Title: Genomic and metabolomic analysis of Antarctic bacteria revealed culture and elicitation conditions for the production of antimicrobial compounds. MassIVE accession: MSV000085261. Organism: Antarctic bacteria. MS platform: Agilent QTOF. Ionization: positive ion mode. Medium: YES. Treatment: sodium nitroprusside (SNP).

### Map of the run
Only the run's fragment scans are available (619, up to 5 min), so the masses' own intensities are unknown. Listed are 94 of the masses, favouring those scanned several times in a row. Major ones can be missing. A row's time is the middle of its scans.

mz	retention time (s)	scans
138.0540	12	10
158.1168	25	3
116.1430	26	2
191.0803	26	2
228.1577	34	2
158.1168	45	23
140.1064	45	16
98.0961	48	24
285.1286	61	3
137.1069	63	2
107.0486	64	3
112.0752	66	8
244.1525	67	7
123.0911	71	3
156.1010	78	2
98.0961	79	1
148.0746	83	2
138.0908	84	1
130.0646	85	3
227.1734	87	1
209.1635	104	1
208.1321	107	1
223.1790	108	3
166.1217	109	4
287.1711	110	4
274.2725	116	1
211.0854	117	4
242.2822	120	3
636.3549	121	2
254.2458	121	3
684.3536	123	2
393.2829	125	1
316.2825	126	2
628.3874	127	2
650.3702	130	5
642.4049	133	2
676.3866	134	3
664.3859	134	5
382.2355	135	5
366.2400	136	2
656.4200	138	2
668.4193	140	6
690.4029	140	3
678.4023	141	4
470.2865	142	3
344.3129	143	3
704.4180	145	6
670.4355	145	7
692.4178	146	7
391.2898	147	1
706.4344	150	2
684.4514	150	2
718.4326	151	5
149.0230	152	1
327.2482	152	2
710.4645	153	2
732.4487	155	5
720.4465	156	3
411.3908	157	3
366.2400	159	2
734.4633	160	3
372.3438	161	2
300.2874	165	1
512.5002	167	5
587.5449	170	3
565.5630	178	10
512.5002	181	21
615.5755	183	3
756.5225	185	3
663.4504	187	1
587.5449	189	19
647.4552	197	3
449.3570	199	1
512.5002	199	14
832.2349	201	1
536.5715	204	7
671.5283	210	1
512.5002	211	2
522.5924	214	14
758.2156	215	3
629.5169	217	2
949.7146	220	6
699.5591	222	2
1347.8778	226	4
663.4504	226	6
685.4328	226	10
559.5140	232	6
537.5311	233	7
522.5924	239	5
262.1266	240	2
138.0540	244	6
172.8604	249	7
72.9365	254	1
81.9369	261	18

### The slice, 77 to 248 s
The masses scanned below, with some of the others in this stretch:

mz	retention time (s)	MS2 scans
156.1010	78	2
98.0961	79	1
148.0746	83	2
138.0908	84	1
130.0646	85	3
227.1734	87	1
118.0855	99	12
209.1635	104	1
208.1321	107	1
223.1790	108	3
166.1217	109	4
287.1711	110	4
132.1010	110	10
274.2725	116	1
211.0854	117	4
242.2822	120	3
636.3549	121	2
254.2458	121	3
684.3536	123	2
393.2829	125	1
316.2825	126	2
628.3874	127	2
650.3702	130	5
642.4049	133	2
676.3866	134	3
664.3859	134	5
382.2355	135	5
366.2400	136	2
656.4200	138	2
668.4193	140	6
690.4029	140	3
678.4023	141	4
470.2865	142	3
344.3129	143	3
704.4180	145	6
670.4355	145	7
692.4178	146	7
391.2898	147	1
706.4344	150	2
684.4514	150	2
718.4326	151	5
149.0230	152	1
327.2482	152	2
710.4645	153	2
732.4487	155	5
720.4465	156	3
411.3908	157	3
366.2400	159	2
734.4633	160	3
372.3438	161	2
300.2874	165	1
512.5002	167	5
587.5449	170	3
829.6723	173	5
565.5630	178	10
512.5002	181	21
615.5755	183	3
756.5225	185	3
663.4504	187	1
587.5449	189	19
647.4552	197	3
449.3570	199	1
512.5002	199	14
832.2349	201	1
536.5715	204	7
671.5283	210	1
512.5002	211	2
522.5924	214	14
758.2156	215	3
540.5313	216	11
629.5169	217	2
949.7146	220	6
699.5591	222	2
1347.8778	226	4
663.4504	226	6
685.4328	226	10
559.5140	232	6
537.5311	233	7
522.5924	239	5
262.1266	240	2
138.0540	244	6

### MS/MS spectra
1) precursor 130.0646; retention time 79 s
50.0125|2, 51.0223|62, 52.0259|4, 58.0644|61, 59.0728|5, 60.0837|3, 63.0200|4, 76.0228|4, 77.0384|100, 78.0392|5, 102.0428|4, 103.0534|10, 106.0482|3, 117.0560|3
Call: Composition C9H8N+; not identified further. Confidence 1.00.
Annotated peaks:
103.0534: C8H7+ (HCN lost)
77.0384: C6H5+ (C3H3N lost)
51.0223: C4H3+ (C5H5N lost)

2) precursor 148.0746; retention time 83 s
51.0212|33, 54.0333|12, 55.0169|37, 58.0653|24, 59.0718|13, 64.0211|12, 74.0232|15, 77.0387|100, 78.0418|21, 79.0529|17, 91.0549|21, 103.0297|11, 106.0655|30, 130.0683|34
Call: C9H10NO+; most likely C9H9NO as [M+H]+. No structure assigned. Confidence 0.96.
Ranked candidates for C9H9NO [M+H]+:
O=C1CCc2ccccc2N1 0.25
Indole-3-carbinol, OCc1c[nH]c2ccccc12 0.04
other 0.71
Annotated peaks:
106.0655: C7H8N+ (C2H2O lost)
91.0549: C7H7+ (C2H3NO lost)
79.0529: C6H7+ (C3H3NO lost)
77.0387: C6H5+ (C3H5NO lost)
55.0169: C3H3O+ (C6H7N lost)
54.0333: C3H4N+ (C6H6O lost)
51.0212: C4H3+ (C5H7NO lost)

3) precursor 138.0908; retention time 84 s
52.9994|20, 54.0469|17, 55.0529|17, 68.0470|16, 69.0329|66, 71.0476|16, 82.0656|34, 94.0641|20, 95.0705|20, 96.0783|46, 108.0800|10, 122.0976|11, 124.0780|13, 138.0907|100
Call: C8H12NO+; most likely C8H11NO as [M+H]+. No structure assigned. Confidence 0.90.
Ranked candidates for C8H11NO [M+H]+:
2-Acetyl-1-ethylpyrrole, CCn1cccc1C(C)=O 0.20
2-cyclopropyl-4,5-dimethyl-1,3-oxazole, Cc1nc(C2CC2)oc1C 0.05
2,7,8,8a-tetrahydro-1H-indolizin-3-one, O=C1CCC2CCC=CN12 0.03
other 0.72
Annotated peaks:
138.0907: precursor
108.0800: C7H10N+ (CH2O lost)
94.0641: C6H8N+ (C2H4O lost)
82.0656: C5H8N+ (C3H4O lost)
71.0476: C4H7O+ (C4H5N lost)
69.0329: C4H5O+ (C4H7N lost)
55.0529: C4H7+ (C4H5NO lost)

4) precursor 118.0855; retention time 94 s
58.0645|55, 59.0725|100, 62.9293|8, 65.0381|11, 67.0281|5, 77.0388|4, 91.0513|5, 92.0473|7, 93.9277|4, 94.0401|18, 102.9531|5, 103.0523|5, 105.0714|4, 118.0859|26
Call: Composition C5H12NO2+; not identified further. Confidence 0.99.
Annotated peaks:
118.0859: precursor
65.0381: C5H5+ (2 H2O + NH3 lost)
58.0645: C3H8N+ (C2H4O2 lost)

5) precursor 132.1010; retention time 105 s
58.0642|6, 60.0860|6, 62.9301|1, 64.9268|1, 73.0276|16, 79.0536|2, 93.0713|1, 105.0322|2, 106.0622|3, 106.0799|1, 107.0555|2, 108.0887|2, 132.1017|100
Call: C6H14NO2+; most likely C6H13NO2 as [M+H]+. No structure assigned. Confidence 0.91.
Annotated peaks:
132.1017: precursor
79.0536: C6H7+ (2 H2O + NH3 lost)
73.0276: C3H5O2+ (C3H9N lost)
58.0642: C3H8N+ (C3H6O2 lost)

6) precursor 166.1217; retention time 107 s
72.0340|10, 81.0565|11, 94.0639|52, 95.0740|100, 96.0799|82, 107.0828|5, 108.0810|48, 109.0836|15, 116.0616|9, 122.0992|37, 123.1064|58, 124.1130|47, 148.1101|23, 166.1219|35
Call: Composition C10H16NO+; not identified further. Confidence 1.00.
Annotated peaks:
166.1219: precursor
148.1101: C10H14N+ (H2O lost)
124.1130: C8H14N+ (C2H2O lost)
108.0810: C7H10N+ (C3H6O lost)
96.0799: C6H10N+ (C4H6O lost)
94.0639: C6H8N+ (C4H8O lost)

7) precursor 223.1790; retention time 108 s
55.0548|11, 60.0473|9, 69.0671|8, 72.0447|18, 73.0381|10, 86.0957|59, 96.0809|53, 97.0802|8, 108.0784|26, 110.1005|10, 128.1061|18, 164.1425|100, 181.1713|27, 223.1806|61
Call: C13H23N2O+; most likely C13H22N2O as [M+H]+. No structure assigned. Confidence 0.90.
Annotated peaks:
223.1806: precursor
164.1425: C11H18N+ (C2H5NO lost)
128.1061: C7H14NO+ (C6H9N lost)
96.0809: C6H10N+ (C7H13NO lost)
86.0957: C5H12N+ (C8H11NO lost)
73.0381: C2H5N2O+ (C11H18 lost)
72.0447: C3H6NO+ (C10H17N lost)
55.0548: C4H7+ (C9H16N2O lost)

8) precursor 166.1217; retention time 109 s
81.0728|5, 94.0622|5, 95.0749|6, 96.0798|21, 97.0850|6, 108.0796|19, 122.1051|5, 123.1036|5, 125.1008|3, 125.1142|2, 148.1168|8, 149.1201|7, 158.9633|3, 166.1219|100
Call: Composition C10H16NO+; not identified further. Confidence 0.97.
Annotated peaks:
166.1219: precursor
108.0796: C7H10N+ (C3H6O lost)
96.0798: C6H10N+ (C4H6O lost)

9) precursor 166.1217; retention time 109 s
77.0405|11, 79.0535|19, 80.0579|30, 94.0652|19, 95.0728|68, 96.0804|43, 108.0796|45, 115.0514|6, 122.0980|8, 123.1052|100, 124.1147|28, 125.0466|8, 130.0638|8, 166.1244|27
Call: Composition C10H16NO+; not identified further. Confidence 1.00.
Annotated peaks:
108.0796: C7H10N+ (C3H6O lost)
96.0804: C6H10N+ (C4H6O lost)
94.0652: C6H8N+ (C4H8O lost)
79.0535: C6H7+ (C4H9NO lost)

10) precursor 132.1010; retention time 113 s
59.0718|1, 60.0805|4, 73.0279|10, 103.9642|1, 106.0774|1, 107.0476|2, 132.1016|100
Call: Composition C6H14NO2+; not identified further. Confidence 1.00.
Ranked candidates:
(2-hydroxy-3-oxopropyl)-trimethylazanium, C[N+](C)(C)CC(O)C=O as [M]+ 0.18
Beta-alanine betaine, C[N+](C)(C)CCC(=O)[O-] as [M+H]+ 0.14
other 0.68
Annotated peaks:
132.1016: precursor
73.0279: C3H5O2+ (C3H9N lost)
60.0805: C3H10N+ (C3H4O2 lost)

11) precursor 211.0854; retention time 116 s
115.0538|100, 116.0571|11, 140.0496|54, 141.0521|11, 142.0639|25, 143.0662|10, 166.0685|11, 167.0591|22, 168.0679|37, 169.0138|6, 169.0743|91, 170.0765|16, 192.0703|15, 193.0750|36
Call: C13H11N2O+; most likely C13H10N2O as [M+H]+. No structure assigned. Confidence 0.89.
Annotated peaks:
193.0750: C13H9N2+ (H2O lost)
169.0743: C11H9N2+ (C2H2O lost)
167.0591: C11H7N2+ (C2H4O lost)
142.0639: C10H8N+ (C3H3NO lost)
140.0496: C10H6N+ (C3H5NO lost)
115.0538: C9H7+ (C4H4N2O lost)

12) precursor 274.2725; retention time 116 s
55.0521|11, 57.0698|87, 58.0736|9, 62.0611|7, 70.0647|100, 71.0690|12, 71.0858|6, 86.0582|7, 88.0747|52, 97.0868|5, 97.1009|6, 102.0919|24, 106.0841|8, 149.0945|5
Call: Composition C16H36NO2+; not identified further. Confidence 0.99.
Annotated peaks:
97.1009: C7H13+
71.0858: C5H11+
57.0698: C4H9+

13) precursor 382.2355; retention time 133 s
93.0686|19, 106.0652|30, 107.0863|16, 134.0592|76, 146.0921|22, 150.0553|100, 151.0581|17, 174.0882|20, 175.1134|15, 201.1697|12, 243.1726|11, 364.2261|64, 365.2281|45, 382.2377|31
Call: Composition C24H32NO3+; not identified further. Confidence 0.91.
Annotated peaks:
382.2377: precursor
364.2261: C24H30NO2+ (H2O lost)
243.1726: C17H23O+ (C7H9NO2 lost)
150.0553: C8H8NO2+
134.0592: C8H8NO+
107.0863: C8H11+
106.0652: C7H8N+
93.0686: C7H9+

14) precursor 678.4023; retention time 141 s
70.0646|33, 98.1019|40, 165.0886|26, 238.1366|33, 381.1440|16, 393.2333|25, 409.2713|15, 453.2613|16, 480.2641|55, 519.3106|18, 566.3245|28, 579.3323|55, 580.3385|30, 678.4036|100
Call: Ion formula probably C32H57N5NaO9+. Another ion of the same compound would help confirm this. Confidence 0.69.
Annotated peaks:
678.4036: precursor
238.1366: C8H20N3O5+
165.0886: C8H14NaO2+
70.0646: C4H8N+

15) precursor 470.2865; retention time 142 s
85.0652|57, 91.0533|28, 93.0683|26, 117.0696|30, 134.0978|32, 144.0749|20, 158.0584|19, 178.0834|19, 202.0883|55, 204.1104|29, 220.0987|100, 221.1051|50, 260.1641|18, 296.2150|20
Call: Ion formula probably C28H40NO5+. This scan alone may not settle the call. Confidence 0.83.
Annotated peaks:
260.1641: C16H22NO2+
158.0584: C10H8NO+
117.0696: C9H9+
93.0683: C7H9+
91.0533: C7H7+
85.0652: C5H9O+

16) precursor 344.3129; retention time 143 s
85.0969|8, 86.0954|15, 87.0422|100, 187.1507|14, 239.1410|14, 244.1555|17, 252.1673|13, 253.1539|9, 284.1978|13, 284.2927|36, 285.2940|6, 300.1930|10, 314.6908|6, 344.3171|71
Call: Ion formula probably C20H42NO3+. This scan alone may not settle the call. Confidence 0.80.
Annotated peaks:
344.3171: precursor
284.2927: C18H38NO+ (C2H4O2 lost)
87.0422: C4H7O2+
86.0954: C5H12N+

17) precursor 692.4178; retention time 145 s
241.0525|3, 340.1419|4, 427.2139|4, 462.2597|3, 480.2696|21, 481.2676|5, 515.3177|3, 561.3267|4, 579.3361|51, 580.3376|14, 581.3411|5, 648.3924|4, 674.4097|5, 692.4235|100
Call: C33H59N5NaO9+; most likely C33H59N5O9 as [M+Na]+. No structure assigned. Confidence 0.93.
Ranked candidates for C33H59N5O9 [M+Na]+:
Stephensiolide I, CCCCCCCCCCCC(=O)NC1C(=O)NC(CO)C(=O)NC(CO)C(=O)NC(C(C)C)C(=O)NC(C(C)CC)C(=O)OC1C 0.41
other 0.59
Annotated peaks:
692.4235: precursor
674.4097: C33H57N5NaO8+ (H2O lost)
481.2676: C23H37N4O7+

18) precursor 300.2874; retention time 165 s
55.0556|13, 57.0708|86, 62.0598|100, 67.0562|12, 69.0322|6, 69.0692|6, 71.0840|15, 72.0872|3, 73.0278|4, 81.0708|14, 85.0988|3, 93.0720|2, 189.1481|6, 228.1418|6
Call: Lipid: NAE 16:0 (C18H37NO2, [M+H]+). Branching and the place of the chain on the backbone are not determined.
Annotated peaks:
81.0708: C6H9+
73.0278: C3H5O2+
71.0840: C5H11+
69.0692: C5H9+
69.0322: C4H5O+
62.0598: C2H8NO+
57.0708: C4H9+
55.0556: C4H7+

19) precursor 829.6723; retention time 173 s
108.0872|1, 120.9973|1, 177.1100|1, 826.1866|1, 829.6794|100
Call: Ion formula probably C48H93O10+. Another ion of the same compound would help confirm this.

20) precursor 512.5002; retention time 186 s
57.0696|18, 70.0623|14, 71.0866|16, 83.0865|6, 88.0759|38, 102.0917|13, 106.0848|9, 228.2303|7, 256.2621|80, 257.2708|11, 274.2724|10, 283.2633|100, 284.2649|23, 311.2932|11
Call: Composition C32H66NO3+; not identified further. Confidence 0.99.
Annotated peaks:
311.2932: C20H39O2+
283.2633: C18H35O2+
274.2724: C16H36NO2+
256.2621: C16H34NO+
228.2303: C14H30NO+
106.0848: C4H12NO2+
102.0917: C5H12NO+
88.0759: C4H10NO+
83.0865: C6H11+
71.0866: C5H11+
57.0696: C4H9+

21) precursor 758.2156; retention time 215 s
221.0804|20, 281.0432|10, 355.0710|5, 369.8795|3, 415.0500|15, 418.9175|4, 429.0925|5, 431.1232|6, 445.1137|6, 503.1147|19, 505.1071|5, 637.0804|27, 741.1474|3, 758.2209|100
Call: Reads as siloxane background ion. This scan alone may not settle the call. Confidence 0.93.

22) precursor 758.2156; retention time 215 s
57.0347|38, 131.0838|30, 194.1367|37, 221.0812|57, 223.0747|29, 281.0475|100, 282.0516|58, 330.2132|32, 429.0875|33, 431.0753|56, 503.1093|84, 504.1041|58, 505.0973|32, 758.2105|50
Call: Reads as siloxane background ion. This scan alone may not settle the call. Confidence 0.93.

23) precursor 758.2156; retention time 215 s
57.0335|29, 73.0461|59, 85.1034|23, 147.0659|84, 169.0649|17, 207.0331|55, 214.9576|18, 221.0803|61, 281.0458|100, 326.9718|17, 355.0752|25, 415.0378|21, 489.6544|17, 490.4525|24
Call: Reads as siloxane background ion. This scan alone may not settle the call. Confidence 0.93.

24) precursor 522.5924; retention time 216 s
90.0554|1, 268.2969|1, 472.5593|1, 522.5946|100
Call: Ion formula probably C36H76N+. This scan alone may not settle the call.

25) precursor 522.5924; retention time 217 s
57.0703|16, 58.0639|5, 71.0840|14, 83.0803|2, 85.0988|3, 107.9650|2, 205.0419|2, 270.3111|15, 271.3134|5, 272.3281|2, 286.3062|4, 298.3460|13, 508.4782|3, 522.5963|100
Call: Ion formula probably C36H76N+. This scan alone may not settle the call. Confidence 0.70.
Annotated peaks:
522.5963: precursor
298.3460: C20H44N+
71.0840: C5H11+
58.0639: C3H8N+
57.0703: C4H9+

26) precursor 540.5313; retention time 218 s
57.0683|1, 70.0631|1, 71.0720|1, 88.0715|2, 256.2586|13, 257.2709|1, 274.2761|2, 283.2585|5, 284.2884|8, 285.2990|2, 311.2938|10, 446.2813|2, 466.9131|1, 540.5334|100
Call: Composition C34H70NO3+; not identified further. This scan alone may not settle the call.

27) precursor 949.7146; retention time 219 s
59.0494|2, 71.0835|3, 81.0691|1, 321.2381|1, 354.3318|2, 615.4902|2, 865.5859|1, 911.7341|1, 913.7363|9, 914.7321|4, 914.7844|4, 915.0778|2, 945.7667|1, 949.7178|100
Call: Neutral losses: HCl to 913.7363. By mass alone: 59.0494 C3H7O+. Formula: undetermined. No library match.

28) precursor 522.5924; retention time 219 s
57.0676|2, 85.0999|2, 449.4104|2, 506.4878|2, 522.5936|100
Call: Ion formula probably C36H76N+.

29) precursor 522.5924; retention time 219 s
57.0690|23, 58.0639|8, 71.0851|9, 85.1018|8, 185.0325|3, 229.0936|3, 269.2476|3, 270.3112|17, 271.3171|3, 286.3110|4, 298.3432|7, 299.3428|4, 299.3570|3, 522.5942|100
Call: Ion formula probably C36H76N+. This scan alone may not settle the call. Confidence 0.69.
Annotated peaks:
522.5942: precursor
298.3432: C20H44N+
85.1018: C6H13+
71.0851: C5H11+
58.0639: C3H8N+
57.0690: C4H9+

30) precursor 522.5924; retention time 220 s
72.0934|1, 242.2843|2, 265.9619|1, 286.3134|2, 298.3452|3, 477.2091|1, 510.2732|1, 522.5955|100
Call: Ion formula probably C36H76N+. Confidence 0.52.
Annotated peaks:
522.5955: precursor
298.3452: C20H44N+
242.2843: C16H36N+

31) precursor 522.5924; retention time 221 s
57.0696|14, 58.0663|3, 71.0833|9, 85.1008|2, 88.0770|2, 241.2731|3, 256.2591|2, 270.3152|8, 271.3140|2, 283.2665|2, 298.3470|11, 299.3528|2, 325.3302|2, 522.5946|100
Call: Ion formula probably C36H76N+. This scan alone may not settle the call. Confidence 0.69.
Annotated peaks:
522.5946: precursor
298.3470: C20H44N+
270.3152: C18H40N+
85.1008: C6H13+
58.0663: C3H8N+
57.0696: C4H9+

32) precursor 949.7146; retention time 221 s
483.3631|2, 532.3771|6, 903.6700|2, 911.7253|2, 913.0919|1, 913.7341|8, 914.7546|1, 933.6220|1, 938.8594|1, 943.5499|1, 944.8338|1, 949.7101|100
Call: Neutral losses: HCl to 913.7341, C2H6O to 903.6700. Formula: undetermined. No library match.

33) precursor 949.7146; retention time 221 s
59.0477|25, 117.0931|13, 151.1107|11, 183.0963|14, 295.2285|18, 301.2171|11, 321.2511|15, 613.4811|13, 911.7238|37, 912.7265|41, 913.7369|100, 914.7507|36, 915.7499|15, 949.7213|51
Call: Neutral losses: HCl to 913.7369. By mass alone: 59.0477 C3H7O+. Formula: undetermined. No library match.

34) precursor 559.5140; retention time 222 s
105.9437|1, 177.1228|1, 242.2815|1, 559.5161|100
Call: C34H68N2NaO2+; most likely C34H68N2O2 as [M+Na]+. No structure assigned. Another ion of the same compound would help confirm this. Confidence 0.72.
Annotated peaks:
559.5161: precursor
242.2815: C16H36N+
177.1228: C10H18NaO+

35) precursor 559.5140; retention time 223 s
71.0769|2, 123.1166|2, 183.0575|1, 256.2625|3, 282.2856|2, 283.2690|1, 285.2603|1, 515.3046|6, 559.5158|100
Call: Composition C34H68N2NaO2+; not identified further. Another ion of the same compound would help confirm this.

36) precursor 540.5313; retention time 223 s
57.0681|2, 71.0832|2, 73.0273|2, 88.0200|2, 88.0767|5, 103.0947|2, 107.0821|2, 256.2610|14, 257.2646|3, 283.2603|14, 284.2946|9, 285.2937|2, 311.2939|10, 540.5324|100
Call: Composition C34H70NO3+; not identified further. This scan alone may not settle the call. Confidence 0.93.
Annotated peaks:
540.5324: precursor
311.2939: C20H39O2+
284.2946: C18H38NO+
283.2603: C18H35O2+
256.2610: C16H34NO+
88.0767: C4H10NO+
73.0273: C3H5O2+
57.0681: C4H9+

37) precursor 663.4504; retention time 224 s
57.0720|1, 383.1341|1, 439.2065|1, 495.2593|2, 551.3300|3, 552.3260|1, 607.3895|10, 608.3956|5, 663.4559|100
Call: [M+H]+ of C42H63O4P, probably Tris(2,4-di-tert-butylphenyl)phosphate, CC(C)(C)c1ccc(OP(=O)(Oc2ccc(C(C)(C)C)cc2C(C)(C)C)Oc2ccc(C(C)(C)C)cc2C(C)(C)C)c(C(C)(C)C)c1. Confidence 0.88. Likely class: Organic phosphoric acids and derivatives.
Ranked candidates for C42H63O4P [M+H]+:
Tris(2,4-di-tert-butylphenyl)phosphate, CC(C)(C)c1ccc(OP(=O)(Oc2ccc(C(C)(C)C)cc2C(C)(C)C)Oc2ccc(C(C)(C)C)cc2C(C)(C)C)c(C(C)(C)C)c1 0.88
other 0.12
Annotated peaks:
663.4559: precursor
607.3895: C38H56O4P+ (C4H8 lost)
551.3300: C34H48O4P+ (C8H16 lost)
495.2593: C30H40O4P+ (C12H24 lost)

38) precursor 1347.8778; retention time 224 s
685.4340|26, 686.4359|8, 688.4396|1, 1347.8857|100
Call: Comes out with scan 37, and together they fit one molecule, C42H63O4P, as [M+H]+ there and [2M+Na]+ here. So this ion is probably C84H126NaO8P2+.

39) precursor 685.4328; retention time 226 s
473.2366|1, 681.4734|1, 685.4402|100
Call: Appears at about the same time as scan 37, and the two masses fit one molecule, C42H63O4P, as [M+H]+ there and [M+Na]+ here. So this ion is probably C42H63NaO4P+.

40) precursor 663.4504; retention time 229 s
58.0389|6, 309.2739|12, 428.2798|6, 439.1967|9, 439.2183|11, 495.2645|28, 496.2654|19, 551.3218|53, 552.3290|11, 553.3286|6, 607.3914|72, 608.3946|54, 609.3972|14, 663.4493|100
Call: [M+H]+ of C42H63O4P, probably Tris(2,4-di-tert-butylphenyl)phosphate, CC(C)(C)c1ccc(OP(=O)(Oc2ccc(C(C)(C)C)cc2C(C)(C)C)Oc2ccc(C(C)(C)C)cc2C(C)(C)C)c(C(C)(C)C)c1. Confidence 0.86. Likely class: Organic phosphoric acids and derivatives.
Ranked candidates for C42H63O4P [M+H]+:
Tris(2,4-di-tert-butylphenyl)phosphate, CC(C)(C)c1ccc(OP(=O)(Oc2ccc(C(C)(C)C)cc2C(C)(C)C)Oc2ccc(C(C)(C)C)cc2C(C)(C)C)c(C(C)(C)C)c1 0.86
other 0.14
Annotated peaks:
663.4493: precursor
607.3914: C38H56O4P+ (C4H8 lost)
551.3218: C34H48O4P+ (C8H16 lost)
495.2645: C30H40O4P+ (C12H24 lost)

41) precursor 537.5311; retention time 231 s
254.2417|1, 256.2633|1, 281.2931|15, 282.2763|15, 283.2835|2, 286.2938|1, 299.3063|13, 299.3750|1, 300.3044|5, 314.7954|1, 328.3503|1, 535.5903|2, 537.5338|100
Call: Appears at about the same time as scan 34, and the two masses fit one molecule, C34H68N2O2, as [M+Na]+ there and [M+H]+ here. [M+H]+ of C34H68N2O2; a weak lead is N-[2-(hexadecanoylamino)ethyl]hexadecanamide, CCCCCCCCCCCCCCCC(=O)NCCNC(=O)CCCCCCCCCCCCCCC or something close to it. Confidence 0.56. Likely class: Fatty Acyls.
Annotated peaks:
537.5338: precursor
299.3063: C18H39N2O+
282.2763: C18H36NO+
281.2931: C18H37N2+

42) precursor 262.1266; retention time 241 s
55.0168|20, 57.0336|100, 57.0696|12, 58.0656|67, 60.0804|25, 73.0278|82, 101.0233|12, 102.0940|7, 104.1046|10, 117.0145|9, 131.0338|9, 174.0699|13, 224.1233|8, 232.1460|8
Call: Ion formula probably C11H20NO6+. This scan alone may not settle the call. Confidence 0.84.
Annotated peaks:
131.0338: C5H7O4+ (C6H13NO2 lost)
101.0233: C4H5O3+ (C7H15NO3 lost)
73.0278: C3H5O2+ (C8H15NO4 lost)
60.0804: C3H10N+
58.0656: C3H8N+
57.0696: C4H9+
57.0336: C3H5O+
55.0168: C3H3O+

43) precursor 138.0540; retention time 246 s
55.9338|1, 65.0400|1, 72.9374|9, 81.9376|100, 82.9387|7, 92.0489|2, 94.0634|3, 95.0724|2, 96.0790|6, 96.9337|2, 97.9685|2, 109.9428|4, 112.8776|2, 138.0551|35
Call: Composition C7H8NO2+; not identified further. This scan alone may not settle the call. Much of the strong signal is not assigned to this ion.

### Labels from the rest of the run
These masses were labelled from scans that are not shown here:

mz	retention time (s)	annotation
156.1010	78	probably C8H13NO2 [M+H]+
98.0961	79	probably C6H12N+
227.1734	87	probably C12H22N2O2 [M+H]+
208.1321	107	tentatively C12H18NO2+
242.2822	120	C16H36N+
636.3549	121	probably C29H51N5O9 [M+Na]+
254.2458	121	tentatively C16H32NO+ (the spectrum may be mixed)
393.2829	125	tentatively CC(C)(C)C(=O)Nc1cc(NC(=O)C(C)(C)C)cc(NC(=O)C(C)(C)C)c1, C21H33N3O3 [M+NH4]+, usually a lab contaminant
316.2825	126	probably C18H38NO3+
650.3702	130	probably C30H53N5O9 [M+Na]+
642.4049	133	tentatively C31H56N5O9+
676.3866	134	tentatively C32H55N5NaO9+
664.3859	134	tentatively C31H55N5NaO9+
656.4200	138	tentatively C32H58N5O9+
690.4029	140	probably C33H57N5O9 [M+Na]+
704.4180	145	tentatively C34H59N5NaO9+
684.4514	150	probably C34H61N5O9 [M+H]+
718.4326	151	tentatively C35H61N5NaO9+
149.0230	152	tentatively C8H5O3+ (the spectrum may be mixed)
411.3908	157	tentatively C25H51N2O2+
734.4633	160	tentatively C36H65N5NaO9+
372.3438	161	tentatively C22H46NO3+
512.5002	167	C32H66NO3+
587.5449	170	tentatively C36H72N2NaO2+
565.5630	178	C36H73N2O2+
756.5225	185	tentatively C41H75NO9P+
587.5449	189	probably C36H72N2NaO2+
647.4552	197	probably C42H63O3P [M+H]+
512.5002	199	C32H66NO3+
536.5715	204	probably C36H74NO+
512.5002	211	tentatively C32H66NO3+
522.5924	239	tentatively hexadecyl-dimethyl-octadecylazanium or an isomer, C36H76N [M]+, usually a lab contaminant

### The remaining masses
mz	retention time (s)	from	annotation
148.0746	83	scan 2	probably C9H9NO [M+H]+
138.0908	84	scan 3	probably C8H11NO [M+H]+
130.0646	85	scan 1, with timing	probably [M+H-H2O]+ of the molecule that gives 148.0746 (C9H9NO)
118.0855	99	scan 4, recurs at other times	C5H12NO2+ (perhaps background, or a peak's tail)
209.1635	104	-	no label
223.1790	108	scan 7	probably C13H22N2O [M+H]+
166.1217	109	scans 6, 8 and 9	C10H16NO+
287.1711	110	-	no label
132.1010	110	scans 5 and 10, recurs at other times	probably C6H13NO2 [M+H]+ (perhaps background, or a peak's tail)
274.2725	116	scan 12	C16H36NO2+
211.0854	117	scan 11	probably C13H10N2O [M+H]+
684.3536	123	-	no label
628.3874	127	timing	probably [M+H]+ of the molecule that gives 650.3702 (C30H53N5O9)
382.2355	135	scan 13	C24H32NO3+
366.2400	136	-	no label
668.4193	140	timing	probably [M+H]+ of the molecule that gives 690.4029 (C33H57N5O9)
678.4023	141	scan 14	tentatively C32H57N5NaO9+
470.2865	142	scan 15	tentatively C28H40NO5+
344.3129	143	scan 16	tentatively C20H42NO3+
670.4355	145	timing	probably [M+H]+ of the molecule that gives 692.4178 (C33H59N5O9)
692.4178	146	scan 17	probably C33H59N5O9 [M+Na]+
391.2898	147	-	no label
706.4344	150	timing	probably [M+Na]+ of the molecule that gives 684.4514 (C34H61N5O9)
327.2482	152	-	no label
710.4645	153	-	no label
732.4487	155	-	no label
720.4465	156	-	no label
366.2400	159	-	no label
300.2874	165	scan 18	NAE 16:0, C18H37NO2 [M+H]+
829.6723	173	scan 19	tentatively C48H93O10+
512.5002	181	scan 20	C32H66NO3+
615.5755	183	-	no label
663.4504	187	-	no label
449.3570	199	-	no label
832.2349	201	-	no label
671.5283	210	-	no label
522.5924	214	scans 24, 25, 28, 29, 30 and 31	tentatively C36H76N+
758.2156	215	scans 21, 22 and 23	probably a siloxane background ion
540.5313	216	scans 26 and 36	probably C34H70NO3+
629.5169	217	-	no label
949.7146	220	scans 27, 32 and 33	no label
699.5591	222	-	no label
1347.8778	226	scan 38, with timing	probably [2M+Na]+ of the molecule that gives 663.4504 (likely Tris(2,4-di-tert-butylphenyl)phosphate), usually a lab contaminant
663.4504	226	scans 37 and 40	likely Tris(2,4-di-tert-butylphenyl)phosphate, C42H63O4P [M+H]+, usually a lab contaminant
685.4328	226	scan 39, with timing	probably [M+Na]+ of the molecule that gives 663.4504 (likely Tris(2,4-di-tert-butylphenyl)phosphate), usually a lab contaminant
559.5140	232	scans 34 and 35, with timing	probably [M+Na]+ of the molecule that gives 537.5311 (tentatively N-[2-(hexadecanoylamino)ethyl]hexadecanamide or an isomer), usually a lab contaminant
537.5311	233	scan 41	tentatively N-[2-(hexadecanoylamino)ethyl]hexadecanamide or an isomer, C34H68N2O2 [M+H]+, usually a lab contaminant
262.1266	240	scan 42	tentatively C11H20NO6+
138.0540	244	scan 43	probably C7H8NO2+ (the spectrum may be mixed)

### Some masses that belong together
- At 83 s, 2 masses probably come from one molecule, C9H9NO: 148.0746 [M+H]+ and 130.0646 [M+H-H2O]+.
- At 130 s, 2 masses probably come from one molecule, C30H53N5O9: 650.3702 [M+Na]+ and 628.3874 [M+H]+.
- At 140 s, 2 masses probably come from one molecule, C33H57N5O9: 690.4029 [M+Na]+ and 668.4193 [M+H]+.
- At 146 s, 2 masses probably come from one molecule, C33H59N5O9: 692.4178 [M+Na]+ and 670.4355 [M+H]+.
- At 150 s, 2 masses probably come from one molecule, C34H61N5O9: 684.4514 [M+H]+ and 706.4344 [M+Na]+.
- At 226 s, 3 masses probably come from one molecule, likely Tris(2,4-di-tert-butylphenyl)phosphate (C42H63O4P), usually a lab contaminant: 663.4504 [M+H]+, 685.4328 [M+Na]+ and 1347.8778 [2M+Na]+.
- At 233 s, 2 masses probably come from one molecule, tentatively N-[2-(hexadecanoylamino)ethyl]hexadecanamide or an isomer (C34H68N2O2), usually a lab contaminant: 537.5311 [M+H]+ and 559.5140 [M+Na]+.